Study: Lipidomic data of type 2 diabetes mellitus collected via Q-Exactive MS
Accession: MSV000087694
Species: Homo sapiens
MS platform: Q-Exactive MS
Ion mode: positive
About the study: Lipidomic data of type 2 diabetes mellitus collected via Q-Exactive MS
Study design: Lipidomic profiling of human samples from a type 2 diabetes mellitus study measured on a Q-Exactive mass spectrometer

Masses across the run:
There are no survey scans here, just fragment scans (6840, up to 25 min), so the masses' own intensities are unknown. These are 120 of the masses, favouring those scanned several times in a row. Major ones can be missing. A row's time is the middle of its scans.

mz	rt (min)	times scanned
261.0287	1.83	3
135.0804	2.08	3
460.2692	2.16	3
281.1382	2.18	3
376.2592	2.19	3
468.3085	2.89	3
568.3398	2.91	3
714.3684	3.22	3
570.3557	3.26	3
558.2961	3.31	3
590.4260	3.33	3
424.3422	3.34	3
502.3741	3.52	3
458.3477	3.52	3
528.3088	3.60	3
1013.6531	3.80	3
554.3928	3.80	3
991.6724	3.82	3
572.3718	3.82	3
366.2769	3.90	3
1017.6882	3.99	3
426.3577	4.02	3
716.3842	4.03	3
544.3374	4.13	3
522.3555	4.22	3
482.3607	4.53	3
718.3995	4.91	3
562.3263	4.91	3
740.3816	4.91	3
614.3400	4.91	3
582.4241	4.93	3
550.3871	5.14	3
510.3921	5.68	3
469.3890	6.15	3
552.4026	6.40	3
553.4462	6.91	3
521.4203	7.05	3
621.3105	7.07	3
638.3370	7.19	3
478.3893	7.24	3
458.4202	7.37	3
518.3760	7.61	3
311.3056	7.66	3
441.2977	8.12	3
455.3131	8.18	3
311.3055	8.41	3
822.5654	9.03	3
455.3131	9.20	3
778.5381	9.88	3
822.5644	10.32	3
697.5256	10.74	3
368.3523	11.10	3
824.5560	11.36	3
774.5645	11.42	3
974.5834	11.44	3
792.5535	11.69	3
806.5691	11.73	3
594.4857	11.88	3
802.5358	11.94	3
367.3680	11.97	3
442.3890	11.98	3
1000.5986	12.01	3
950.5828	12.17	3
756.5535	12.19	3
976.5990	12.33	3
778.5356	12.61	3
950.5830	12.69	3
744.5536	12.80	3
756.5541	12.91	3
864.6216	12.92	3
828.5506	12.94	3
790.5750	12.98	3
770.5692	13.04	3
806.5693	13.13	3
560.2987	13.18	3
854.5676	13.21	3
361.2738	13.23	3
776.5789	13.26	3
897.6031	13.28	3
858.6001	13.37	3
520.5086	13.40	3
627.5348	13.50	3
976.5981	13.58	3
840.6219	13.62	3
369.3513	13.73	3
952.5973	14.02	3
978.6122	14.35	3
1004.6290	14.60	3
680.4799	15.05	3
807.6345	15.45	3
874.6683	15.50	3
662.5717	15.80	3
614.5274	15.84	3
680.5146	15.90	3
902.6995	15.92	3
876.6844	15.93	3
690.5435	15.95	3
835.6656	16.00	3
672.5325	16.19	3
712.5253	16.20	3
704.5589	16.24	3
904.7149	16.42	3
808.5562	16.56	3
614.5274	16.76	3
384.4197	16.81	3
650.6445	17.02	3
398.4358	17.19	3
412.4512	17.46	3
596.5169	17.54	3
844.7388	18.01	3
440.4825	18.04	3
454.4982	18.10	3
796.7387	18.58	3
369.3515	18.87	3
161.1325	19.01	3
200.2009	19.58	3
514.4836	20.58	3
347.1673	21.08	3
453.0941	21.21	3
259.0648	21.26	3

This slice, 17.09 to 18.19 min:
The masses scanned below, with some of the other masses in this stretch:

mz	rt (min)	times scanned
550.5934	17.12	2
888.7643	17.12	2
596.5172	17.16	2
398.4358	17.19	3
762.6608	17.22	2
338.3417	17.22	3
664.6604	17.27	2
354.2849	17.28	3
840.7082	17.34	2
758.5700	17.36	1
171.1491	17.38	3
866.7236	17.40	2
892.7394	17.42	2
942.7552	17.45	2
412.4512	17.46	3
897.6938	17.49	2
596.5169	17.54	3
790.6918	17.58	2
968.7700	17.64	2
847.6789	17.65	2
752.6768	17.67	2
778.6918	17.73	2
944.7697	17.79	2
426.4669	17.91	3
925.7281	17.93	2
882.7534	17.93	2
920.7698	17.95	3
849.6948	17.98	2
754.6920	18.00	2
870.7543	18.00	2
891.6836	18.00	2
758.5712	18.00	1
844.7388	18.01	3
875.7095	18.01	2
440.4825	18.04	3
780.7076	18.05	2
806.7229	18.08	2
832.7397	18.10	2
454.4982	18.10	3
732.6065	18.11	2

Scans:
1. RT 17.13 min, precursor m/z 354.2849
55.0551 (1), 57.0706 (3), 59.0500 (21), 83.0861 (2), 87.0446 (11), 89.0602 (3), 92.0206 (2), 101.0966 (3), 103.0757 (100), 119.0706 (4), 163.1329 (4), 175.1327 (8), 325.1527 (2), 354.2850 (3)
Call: Likely formula C17H36O6 ([M+NH4]+, ion C17H40NO6+). Class: Organooxygen compounds.
Structure candidates for C17H36O6 [M+NH4]+, most likely first:
  42% CCCCOCCOCCOCOCCOCCOCCCC
  58% not listed
Assigned peaks:
  59.0500 C3H7O+
  87.0446 C4H7O2+
  103.0757 C5H11O2+
  175.1327 C9H19O3+
  354.2850 precursor

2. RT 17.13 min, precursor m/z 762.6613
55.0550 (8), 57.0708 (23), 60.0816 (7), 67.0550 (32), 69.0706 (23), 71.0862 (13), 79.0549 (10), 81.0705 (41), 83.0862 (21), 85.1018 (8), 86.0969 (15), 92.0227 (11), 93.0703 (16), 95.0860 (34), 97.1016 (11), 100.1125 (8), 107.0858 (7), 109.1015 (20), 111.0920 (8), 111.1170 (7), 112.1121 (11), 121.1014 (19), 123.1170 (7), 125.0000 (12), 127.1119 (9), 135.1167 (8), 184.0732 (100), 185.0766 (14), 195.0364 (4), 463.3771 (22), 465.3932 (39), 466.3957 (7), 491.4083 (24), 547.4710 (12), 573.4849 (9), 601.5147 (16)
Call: Formula only (level 4): ion C47H88NO6+; adduct uncertain.
Assigned peaks:
  55.0550 C4H7+
  57.0708 C4H9+
  60.0816 C3H10N+
  67.0550 C5H7+
  69.0706 C5H9+
  71.0862 C5H11+
  79.0549 C6H7+
  81.0705 C6H9+
  83.0862 C6H11+
  85.1018 C6H13+
  86.0969 C5H12N+
  93.0703 C7H9+
  95.0860 C7H11+
  97.1016 C7H13+
  100.1125 C6H14N+
  107.0858 C8H11+
  109.1015 C8H13+
  111.1170 C8H15+
  112.1121 C7H14N+
  121.1014 C9H13+
  123.1170 C9H15+
  127.1119 C8H15O+
  135.1167 C10H15+

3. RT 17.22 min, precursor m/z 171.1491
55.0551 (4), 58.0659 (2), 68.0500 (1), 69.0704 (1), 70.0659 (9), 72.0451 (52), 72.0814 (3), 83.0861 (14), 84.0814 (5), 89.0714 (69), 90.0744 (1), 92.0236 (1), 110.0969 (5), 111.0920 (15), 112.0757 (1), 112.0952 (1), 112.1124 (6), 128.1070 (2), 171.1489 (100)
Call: Likely formula C9H18N2O ([M+H]+, ion C9H19N2O+).
Structure candidates for C9H18N2O [M+H]+, most likely first:
  28% 3-Cyclohexyl-1,1-dimethylurea, CN(C)C(=O)NC1CCCCC1
  72% not listed
Assigned peaks:
  55.0551 C4H7+
  70.0659 C4H8N+
  72.0451 C3H6NO+
  72.0814 C4H10N+
  83.0861 C6H11+
  84.0814 C5H10N+
  89.0714 C3H9N2O+
  110.0969 C7H12N+
  111.0920 C6H11N2+
  112.1124 C7H14N+
  171.1489 precursor

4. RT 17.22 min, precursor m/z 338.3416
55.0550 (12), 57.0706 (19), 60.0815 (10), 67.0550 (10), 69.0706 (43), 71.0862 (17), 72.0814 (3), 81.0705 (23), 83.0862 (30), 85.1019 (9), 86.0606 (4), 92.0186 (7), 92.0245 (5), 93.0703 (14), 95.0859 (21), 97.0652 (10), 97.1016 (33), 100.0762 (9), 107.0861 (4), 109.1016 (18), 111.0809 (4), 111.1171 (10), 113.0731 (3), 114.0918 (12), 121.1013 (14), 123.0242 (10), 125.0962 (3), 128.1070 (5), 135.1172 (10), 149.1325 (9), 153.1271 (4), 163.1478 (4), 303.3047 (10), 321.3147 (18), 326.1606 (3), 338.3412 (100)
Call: Ion formula C22H44NO+; adduct and structure open. May be an in-source fragment.
Assigned peaks:
  55.0550 C4H7+
  57.0706 C4H9+
  60.0815 C3H10N+
  67.0550 C5H7+
  69.0706 C5H9+
  71.0862 C5H11+
  72.0814 C4H10N+
  81.0705 C6H9+
  83.0862 C6H11+
  85.1019 C6H13+
  86.0606 C4H8NO+
  93.0703 C7H9+
  95.0859 C7H11+
  97.0652 C6H9O+
  97.1016 C7H13+
  100.0762 C5H10NO+
  107.0861 C8H11+
  109.1016 C8H13+
  111.0809 C7H11O+
  111.1171 C8H15+
  114.0918 C6H12NO+
  121.1013 C9H13+
  125.0962 C8H13O+
  128.1070 C7H14NO+
  135.1172 C10H15+
  149.1325 C11H17+
  153.1271 C10H17O+
  163.1478 C12H19+
  303.3047 C22H39+
  338.3412 precursor

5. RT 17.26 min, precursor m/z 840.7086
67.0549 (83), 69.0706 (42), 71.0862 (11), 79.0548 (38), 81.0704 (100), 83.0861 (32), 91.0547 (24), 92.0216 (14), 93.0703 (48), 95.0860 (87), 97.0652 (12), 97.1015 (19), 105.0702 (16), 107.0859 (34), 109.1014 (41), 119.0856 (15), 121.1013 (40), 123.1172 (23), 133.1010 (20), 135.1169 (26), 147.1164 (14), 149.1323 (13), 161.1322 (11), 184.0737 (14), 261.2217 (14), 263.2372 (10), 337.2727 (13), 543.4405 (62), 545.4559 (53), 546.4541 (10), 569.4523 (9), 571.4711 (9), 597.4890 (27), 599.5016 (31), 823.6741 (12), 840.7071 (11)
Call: Lipid: TG 50:6 (C53H90O6, [M+NH4]+). Only the total of carbons and double bonds is known.
Assigned peaks:
  67.0549 C5H7+
  69.0706 C5H9+
  71.0862 C5H11+
  79.0548 C6H7+
  81.0704 C6H9+
  83.0861 C6H11+
  91.0547 C7H7+
  93.0703 C7H9+
  95.0860 C7H11+
  97.0652 C6H9O+
  97.1015 C7H13+
  105.0702 C8H9+
  107.0859 C8H11+
  109.1014 C8H13+
  119.0856 C9H11+
  121.1013 C9H13+
  123.1172 C9H15+
  133.1010 C10H13+
  135.1169 C10H15+
  147.1164 C11H15+
  149.1323 C11H17+
  161.1322 C12H17+
  261.2217 C18H29O+
  263.2372 C18H31O+
  546.4541 C34H60NO4+
  597.4890 C39H65O4+
  840.7071 precursor

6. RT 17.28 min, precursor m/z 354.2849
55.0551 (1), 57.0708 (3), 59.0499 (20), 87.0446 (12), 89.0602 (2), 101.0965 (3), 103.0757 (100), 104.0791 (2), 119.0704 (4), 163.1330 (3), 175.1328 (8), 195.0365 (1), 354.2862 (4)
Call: Likely formula C17H36O6 ([M+NH4]+, ion C17H40NO6+).
Structure candidates for C17H36O6 [M+NH4]+, most likely first:
  42% CCCCOCCOCCOCOCCOCCOCCCC
  58% not listed
Assigned peaks:
  59.0499 C3H7O+
  87.0446 C4H7O2+
  103.0757 C5H11O2+
  119.0704 C5H11O3+
  175.1328 C9H19O3+
  354.2862 precursor

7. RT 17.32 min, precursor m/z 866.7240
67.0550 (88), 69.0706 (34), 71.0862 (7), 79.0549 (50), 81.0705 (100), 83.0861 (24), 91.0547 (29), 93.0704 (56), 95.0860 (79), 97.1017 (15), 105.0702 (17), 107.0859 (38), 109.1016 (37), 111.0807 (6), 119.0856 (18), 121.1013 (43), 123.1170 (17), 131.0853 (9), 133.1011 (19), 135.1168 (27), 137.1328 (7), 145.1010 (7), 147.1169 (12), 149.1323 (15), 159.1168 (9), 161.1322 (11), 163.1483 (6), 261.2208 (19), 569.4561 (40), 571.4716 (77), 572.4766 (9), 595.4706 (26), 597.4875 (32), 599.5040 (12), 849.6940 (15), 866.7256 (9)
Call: Level 3: TG 52:7 | C55H92O6 | [M+NH4]+. Only the total of carbons and double bonds is known.
Assigned peaks:
  67.0550 C5H7+
  69.0706 C5H9+
  71.0862 C5H11+
  79.0549 C6H7+
  81.0705 C6H9+
  83.0861 C6H11+
  91.0547 C7H7+
  93.0704 C7H9+
  95.0860 C7H11+
  97.1017 C7H13+
  105.0702 C8H9+
  107.0859 C8H11+
  109.1016 C8H13+
  111.0807 C7H11O+
  119.0856 C9H11+
  121.1013 C9H13+
  123.1170 C9H15+
  131.0853 C10H11+
  133.1011 C10H13+
  135.1168 C10H15+
  137.1328 C10H17+
  145.1010 C11H13+
  147.1169 C11H15+
  149.1323 C11H17+
  159.1168 C12H15+
  161.1322 C12H17+
  163.1483 C12H19+
  599.5040 C39H67O4+
  866.7256 precursor

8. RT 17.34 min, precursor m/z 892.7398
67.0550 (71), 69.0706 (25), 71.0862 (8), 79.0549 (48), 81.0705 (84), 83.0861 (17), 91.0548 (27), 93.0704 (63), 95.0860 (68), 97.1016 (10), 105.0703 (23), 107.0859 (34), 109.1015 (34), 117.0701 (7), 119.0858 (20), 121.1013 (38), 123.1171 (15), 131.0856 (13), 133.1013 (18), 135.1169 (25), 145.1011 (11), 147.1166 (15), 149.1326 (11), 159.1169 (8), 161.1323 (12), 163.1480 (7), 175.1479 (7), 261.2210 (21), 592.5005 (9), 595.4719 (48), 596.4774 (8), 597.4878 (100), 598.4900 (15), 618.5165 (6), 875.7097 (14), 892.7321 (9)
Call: Lipid: TG 54:8 (C57H94O6, [M+NH4]+). Sum composition; the individual chains are not resolved.
Assigned peaks:
  67.0550 C5H7+
  69.0706 C5H9+
  71.0862 C5H11+
  79.0549 C6H7+
  81.0705 C6H9+
  83.0861 C6H11+
  91.0548 C7H7+
  93.0704 C7H9+
  95.0860 C7H11+
  97.1016 C7H13+
  105.0703 C8H9+
  107.0859 C8H11+
  109.1015 C8H13+
  117.0701 C9H9+
  119.0858 C9H11+
  121.1013 C9H13+
  123.1171 C9H15+
  131.0856 C10H11+
  133.1013 C10H13+
  135.1169 C10H15+
  145.1011 C11H13+
  147.1166 C11H15+
  149.1326 C11H17+
  159.1169 C12H15+
  161.1323 C12H17+
  163.1480 C12H19+
  175.1479 C13H19+
  597.4878 C39H65O4+
  892.7321 precursor

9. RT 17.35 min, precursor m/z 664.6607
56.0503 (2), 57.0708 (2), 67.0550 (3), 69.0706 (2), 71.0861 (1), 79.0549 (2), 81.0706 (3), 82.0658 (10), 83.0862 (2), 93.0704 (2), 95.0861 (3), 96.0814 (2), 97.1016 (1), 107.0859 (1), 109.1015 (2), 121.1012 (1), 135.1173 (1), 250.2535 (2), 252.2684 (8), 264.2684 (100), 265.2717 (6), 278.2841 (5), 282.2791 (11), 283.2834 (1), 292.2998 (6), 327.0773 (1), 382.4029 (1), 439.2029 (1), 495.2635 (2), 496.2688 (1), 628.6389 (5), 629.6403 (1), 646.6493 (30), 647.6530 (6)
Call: Lipid: Cer 18:1;O2/25:0 (C43H85NO3, [M+H]+).
Assigned peaks:
  82.0658 C5H8N+
  282.2791 C18H36NO+

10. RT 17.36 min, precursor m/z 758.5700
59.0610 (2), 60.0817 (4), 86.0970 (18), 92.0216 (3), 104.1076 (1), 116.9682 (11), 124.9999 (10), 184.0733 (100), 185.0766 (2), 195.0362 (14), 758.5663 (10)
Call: Level 3: PC 34:2 | C42H80NO8P | [M+H]+.
Assigned peaks:
  86.0970 C5H12N+
  124.9999 C2H6O4P+
  184.0733 C5H15NO4P+
  758.5663 precursor

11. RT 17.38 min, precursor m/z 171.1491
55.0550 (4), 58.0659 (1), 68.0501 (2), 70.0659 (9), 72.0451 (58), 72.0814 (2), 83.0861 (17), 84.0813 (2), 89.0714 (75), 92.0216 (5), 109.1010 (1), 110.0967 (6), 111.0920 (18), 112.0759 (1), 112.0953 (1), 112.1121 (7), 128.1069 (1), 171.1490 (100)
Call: Likely formula C9H18N2O ([M+H]+, ion C9H19N2O+).
Structure candidates for C9H18N2O [M+H]+, most likely first:
  28% 3-Cyclohexyl-1,1-dimethylurea, CN(C)C(=O)NC1CCCCC1
  72% not listed
Assigned peaks:
  55.0550 C4H7+
  70.0659 C4H8N+
  72.0451 C3H6NO+
  83.0861 C6H11+
  89.0714 C3H9N2O+
  110.0967 C7H12N+
  111.0920 C6H11N2+
  112.1121 C7H14N+
  171.1490 precursor

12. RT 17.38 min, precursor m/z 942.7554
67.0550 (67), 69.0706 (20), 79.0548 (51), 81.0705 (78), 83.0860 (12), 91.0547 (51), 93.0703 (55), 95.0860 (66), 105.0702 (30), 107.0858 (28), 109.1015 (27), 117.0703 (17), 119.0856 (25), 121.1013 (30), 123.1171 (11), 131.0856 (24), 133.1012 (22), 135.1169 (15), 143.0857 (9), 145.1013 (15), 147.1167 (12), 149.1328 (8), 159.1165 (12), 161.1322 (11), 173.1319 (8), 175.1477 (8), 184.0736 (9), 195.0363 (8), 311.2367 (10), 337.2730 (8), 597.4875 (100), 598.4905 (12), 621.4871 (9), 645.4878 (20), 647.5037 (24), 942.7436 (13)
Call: triacylglycerol; TG 58:11; C61H96O6; [M+NH4]+. Only the total of carbons and double bonds is known.
Assigned peaks:
  67.0550 C5H7+
  69.0706 C5H9+
  79.0548 C6H7+
  81.0705 C6H9+
  83.0860 C6H11+
  91.0547 C7H7+
  93.0703 C7H9+
  95.0860 C7H11+
  105.0702 C8H9+
  107.0858 C8H11+
  109.1015 C8H13+
  117.0703 C9H9+
  119.0856 C9H11+
  121.1013 C9H13+
  123.1171 C9H15+
  131.0856 C10H11+
  133.1012 C10H13+
  135.1169 C10H15+
  143.0857 C11H11+
  145.1013 C11H13+
  147.1167 C11H15+
  149.1328 C11H17+
  159.1165 C12H15+
  161.1322 C12H17+
  645.4878 C43H65O4+
  647.5037 C43H67O4+

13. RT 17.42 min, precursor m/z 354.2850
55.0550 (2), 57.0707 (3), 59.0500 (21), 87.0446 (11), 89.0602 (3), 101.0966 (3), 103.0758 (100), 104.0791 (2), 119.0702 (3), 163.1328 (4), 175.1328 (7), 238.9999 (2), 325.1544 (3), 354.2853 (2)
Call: Likely formula C17H36O6 ([M+NH4]+, ion C17H40NO6+).
Structure candidates for C17H36O6 [M+NH4]+, most likely first:
  42% CCCCOCCOCCOCOCCOCCOCCCC
  58% not listed
Assigned peaks:
  59.0500 C3H7O+
  87.0446 C4H7O2+
  103.0758 C5H11O2+
  175.1328 C9H19O3+
  354.2853 precursor

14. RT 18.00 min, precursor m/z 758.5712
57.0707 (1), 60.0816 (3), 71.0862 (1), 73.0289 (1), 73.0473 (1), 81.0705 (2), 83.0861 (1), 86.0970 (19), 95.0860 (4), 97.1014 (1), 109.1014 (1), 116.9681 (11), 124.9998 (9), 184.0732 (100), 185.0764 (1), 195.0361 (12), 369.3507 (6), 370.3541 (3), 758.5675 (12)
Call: phosphatidylcholine; PC 34:2; C42H80NO8P; [M+H]+.
Assigned peaks:
  86.0970 C5H12N+
  124.9998 C2H6O4P+
  184.0732 C5H15NO4P+
  758.5675 precursor

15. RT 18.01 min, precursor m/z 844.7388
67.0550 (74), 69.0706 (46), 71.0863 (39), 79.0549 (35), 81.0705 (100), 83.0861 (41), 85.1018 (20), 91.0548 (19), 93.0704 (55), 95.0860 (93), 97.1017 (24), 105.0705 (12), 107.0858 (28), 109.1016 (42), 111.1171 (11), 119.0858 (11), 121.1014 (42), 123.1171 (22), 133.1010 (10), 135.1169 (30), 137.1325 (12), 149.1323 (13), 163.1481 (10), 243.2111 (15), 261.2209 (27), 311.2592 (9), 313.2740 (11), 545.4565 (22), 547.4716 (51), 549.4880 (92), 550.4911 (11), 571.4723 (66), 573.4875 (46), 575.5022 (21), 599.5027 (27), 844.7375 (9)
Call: triacylglycerol; TG 50:4; C53H94O6; [M+NH4]+. Sum composition; the individual chains are not resolved.
Assigned peaks:
  67.0550 C5H7+
  69.0706 C5H9+
  71.0863 C5H11+
  79.0549 C6H7+
  81.0705 C6H9+
  83.0861 C6H11+
  85.1018 C6H13+
  91.0548 C7H7+
  93.0704 C7H9+
  95.0860 C7H11+
  97.1017 C7H13+
  105.0705 C8H9+
  107.0858 C8H11+
  109.1016 C8H13+
  111.1171 C8H15+
  119.0858 C9H11+
  121.1014 C9H13+
  123.1171 C9H15+
  133.1010 C10H13+
  135.1169 C10H15+
  137.1325 C10H17+
  149.1323 C11H17+
  163.1481 C12H19+
  243.2111 C18H27+
  311.2592 C19H35O3+
  313.2740 C19H37O3+
  545.4565 C35H61O4+
  549.4880 C35H65O4+
  571.4723 C37H63O4+
  844.7375 precursor

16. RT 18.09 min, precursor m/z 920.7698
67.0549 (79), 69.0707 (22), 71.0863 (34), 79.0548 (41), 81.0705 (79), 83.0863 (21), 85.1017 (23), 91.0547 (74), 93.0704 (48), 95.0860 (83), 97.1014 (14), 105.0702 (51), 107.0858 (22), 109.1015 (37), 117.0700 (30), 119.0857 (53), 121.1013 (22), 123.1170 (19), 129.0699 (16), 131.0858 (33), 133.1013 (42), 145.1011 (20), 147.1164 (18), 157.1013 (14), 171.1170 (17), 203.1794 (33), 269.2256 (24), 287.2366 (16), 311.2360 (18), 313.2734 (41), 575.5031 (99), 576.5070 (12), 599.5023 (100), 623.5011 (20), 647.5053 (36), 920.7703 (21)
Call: triacylglycerol; TG 56:8; C59H98O6; [M+NH4]+.
Assigned peaks:
  67.0549 C5H7+
  69.0707 C5H9+
  71.0863 C5H11+
  79.0548 C6H7+
  81.0705 C6H9+
  83.0863 C6H11+
  85.1017 C6H13+
  91.0547 C7H7+
  93.0704 C7H9+
  95.0860 C7H11+
  97.1014 C7H13+
  105.0702 C8H9+
  107.0858 C8H11+
  109.1015 C8H13+
  117.0700 C9H9+
  119.0857 C9H11+
  121.1013 C9H13+
  123.1170 C9H15+
  129.0699 C10H9+
  131.0858 C10H11+
  133.1013 C10H13+
  145.1011 C11H13+
  147.1164 C11H15+
  157.1013 C12H13+
  171.1170 C13H15+
  203.1794 C15H23+
  647.5053 C43H67O4+
  920.7703 precursor

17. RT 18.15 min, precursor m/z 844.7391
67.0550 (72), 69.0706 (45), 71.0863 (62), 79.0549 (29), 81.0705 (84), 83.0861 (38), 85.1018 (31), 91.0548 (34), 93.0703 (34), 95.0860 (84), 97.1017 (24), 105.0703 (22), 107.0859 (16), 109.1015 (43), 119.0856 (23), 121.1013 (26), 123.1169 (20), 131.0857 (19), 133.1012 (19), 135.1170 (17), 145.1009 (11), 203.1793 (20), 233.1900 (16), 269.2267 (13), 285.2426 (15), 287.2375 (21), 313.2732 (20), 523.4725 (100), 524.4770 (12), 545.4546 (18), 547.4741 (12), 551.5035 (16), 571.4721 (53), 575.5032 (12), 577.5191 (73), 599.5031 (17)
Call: Level 3: TG 50:4 | C53H94O6 | [M+NH4]+.
Assigned peaks:
  67.0550 C5H7+
  69.0706 C5H9+
  71.0863 C5H11+
  79.0549 C6H7+
  81.0705 C6H9+
  83.0861 C6H11+
  85.1018 C6H13+
  91.0548 C7H7+
  93.0703 C7H9+
  95.0860 C7H11+
  97.1017 C7H13+
  105.0703 C8H9+
  107.0859 C8H11+
  109.1015 C8H13+
  119.0856 C9H11+
  121.1013 C9H13+
  123.1169 C9H15+
  131.0857 C10H11+
  133.1012 C10H13+
  135.1170 C10H15+
  145.1009 C11H13+
  203.1793 C15H23+
  233.1900 C16H25O+
  269.2267 C20H29+
  285.2426 C17H33O3+
  287.2375 C20H31O+
  523.4725 C33H63O4+
  547.4741 C35H63O4+
  551.5035 C35H67O4+
  577.5191 C37H69O4+

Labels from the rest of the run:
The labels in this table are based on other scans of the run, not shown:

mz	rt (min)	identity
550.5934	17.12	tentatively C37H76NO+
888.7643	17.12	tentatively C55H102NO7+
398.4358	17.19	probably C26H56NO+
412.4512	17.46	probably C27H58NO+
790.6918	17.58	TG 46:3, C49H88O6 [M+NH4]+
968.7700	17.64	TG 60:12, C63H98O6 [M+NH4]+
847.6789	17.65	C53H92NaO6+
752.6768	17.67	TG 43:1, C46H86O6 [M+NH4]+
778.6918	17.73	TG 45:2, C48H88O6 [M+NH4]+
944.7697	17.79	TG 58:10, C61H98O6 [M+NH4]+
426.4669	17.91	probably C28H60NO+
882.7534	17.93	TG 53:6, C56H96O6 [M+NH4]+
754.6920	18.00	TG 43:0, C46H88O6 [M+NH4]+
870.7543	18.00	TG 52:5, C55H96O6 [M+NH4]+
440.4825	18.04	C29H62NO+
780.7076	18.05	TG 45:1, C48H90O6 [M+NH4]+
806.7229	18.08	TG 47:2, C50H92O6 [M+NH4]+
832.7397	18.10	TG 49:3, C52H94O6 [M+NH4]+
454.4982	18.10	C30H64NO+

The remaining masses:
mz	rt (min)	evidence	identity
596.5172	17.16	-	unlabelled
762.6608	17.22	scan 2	C47H88NO6+
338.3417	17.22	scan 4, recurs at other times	C22H44NO+ (perhaps background, or a peak's tail)
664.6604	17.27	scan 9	Cer 18:1;O2/25:0, C43H85NO3 [M+H]+
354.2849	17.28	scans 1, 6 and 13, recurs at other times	probably C17H36O6 [M+NH4]+ (perhaps background, or a peak's tail)
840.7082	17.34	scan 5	TG 50:6, C53H90O6 [M+NH4]+
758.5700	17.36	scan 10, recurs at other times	PC 34:2, C42H80NO8P [M+H]+ (perhaps background, or a peak's tail)
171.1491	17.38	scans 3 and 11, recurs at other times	probably C9H18N2O [M+H]+ (perhaps background, or a peak's tail)
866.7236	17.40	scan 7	TG 52:7, C55H92O6 [M+NH4]+
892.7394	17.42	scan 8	TG 54:8, C57H94O6 [M+NH4]+
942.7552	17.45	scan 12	TG 58:11, C61H96O6 [M+NH4]+
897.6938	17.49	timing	probably [M+Na]+ of the molecule that gives 892.7394 (TG 54:8)
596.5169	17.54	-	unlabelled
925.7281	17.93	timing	probably [M+Na]+ of the molecule that gives 920.7698 (TG 56:8)
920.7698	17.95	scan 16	TG 56:8, C59H98O6 [M+NH4]+
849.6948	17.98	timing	probably [M+Na]+ of the molecule that gives 844.7388 (TG 50:4)
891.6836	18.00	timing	probably [M+K]+ of the molecule that gives 870.7543 (TG 52:5)
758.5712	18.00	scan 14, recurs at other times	PC 34:2, C42H80NO8P [M+H]+ (perhaps background, or a peak's tail)
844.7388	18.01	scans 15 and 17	TG 50:4, C53H94O6 [M+NH4]+
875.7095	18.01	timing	probably [M+Na]+ of the molecule that gives 870.7543 (TG 52:5)
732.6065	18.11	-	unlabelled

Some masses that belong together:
- At 17.42 min, 2 masses probably come from one molecule, TG 54:8 (C57H94O6): 892.7394 [M+NH4]+ and 897.6938 [M+Na]+.
- At 17.95 min, 2 masses probably come from one molecule, TG 56:8 (C59H98O6): 920.7698 [M+NH4]+ and 925.7281 [M+Na]+.
- At 18.00 min, 3 masses probably come from one molecule, TG 52:5 (C55H96O6): 870.7543 [M+NH4]+, 875.7095 [M+Na]+ and 891.6836 [M+K]+.
- At 18.01 min, 2 masses probably come from one molecule, TG 50:4 (C53H94O6): 844.7388 [M+NH4]+ and 849.6948 [M+Na]+.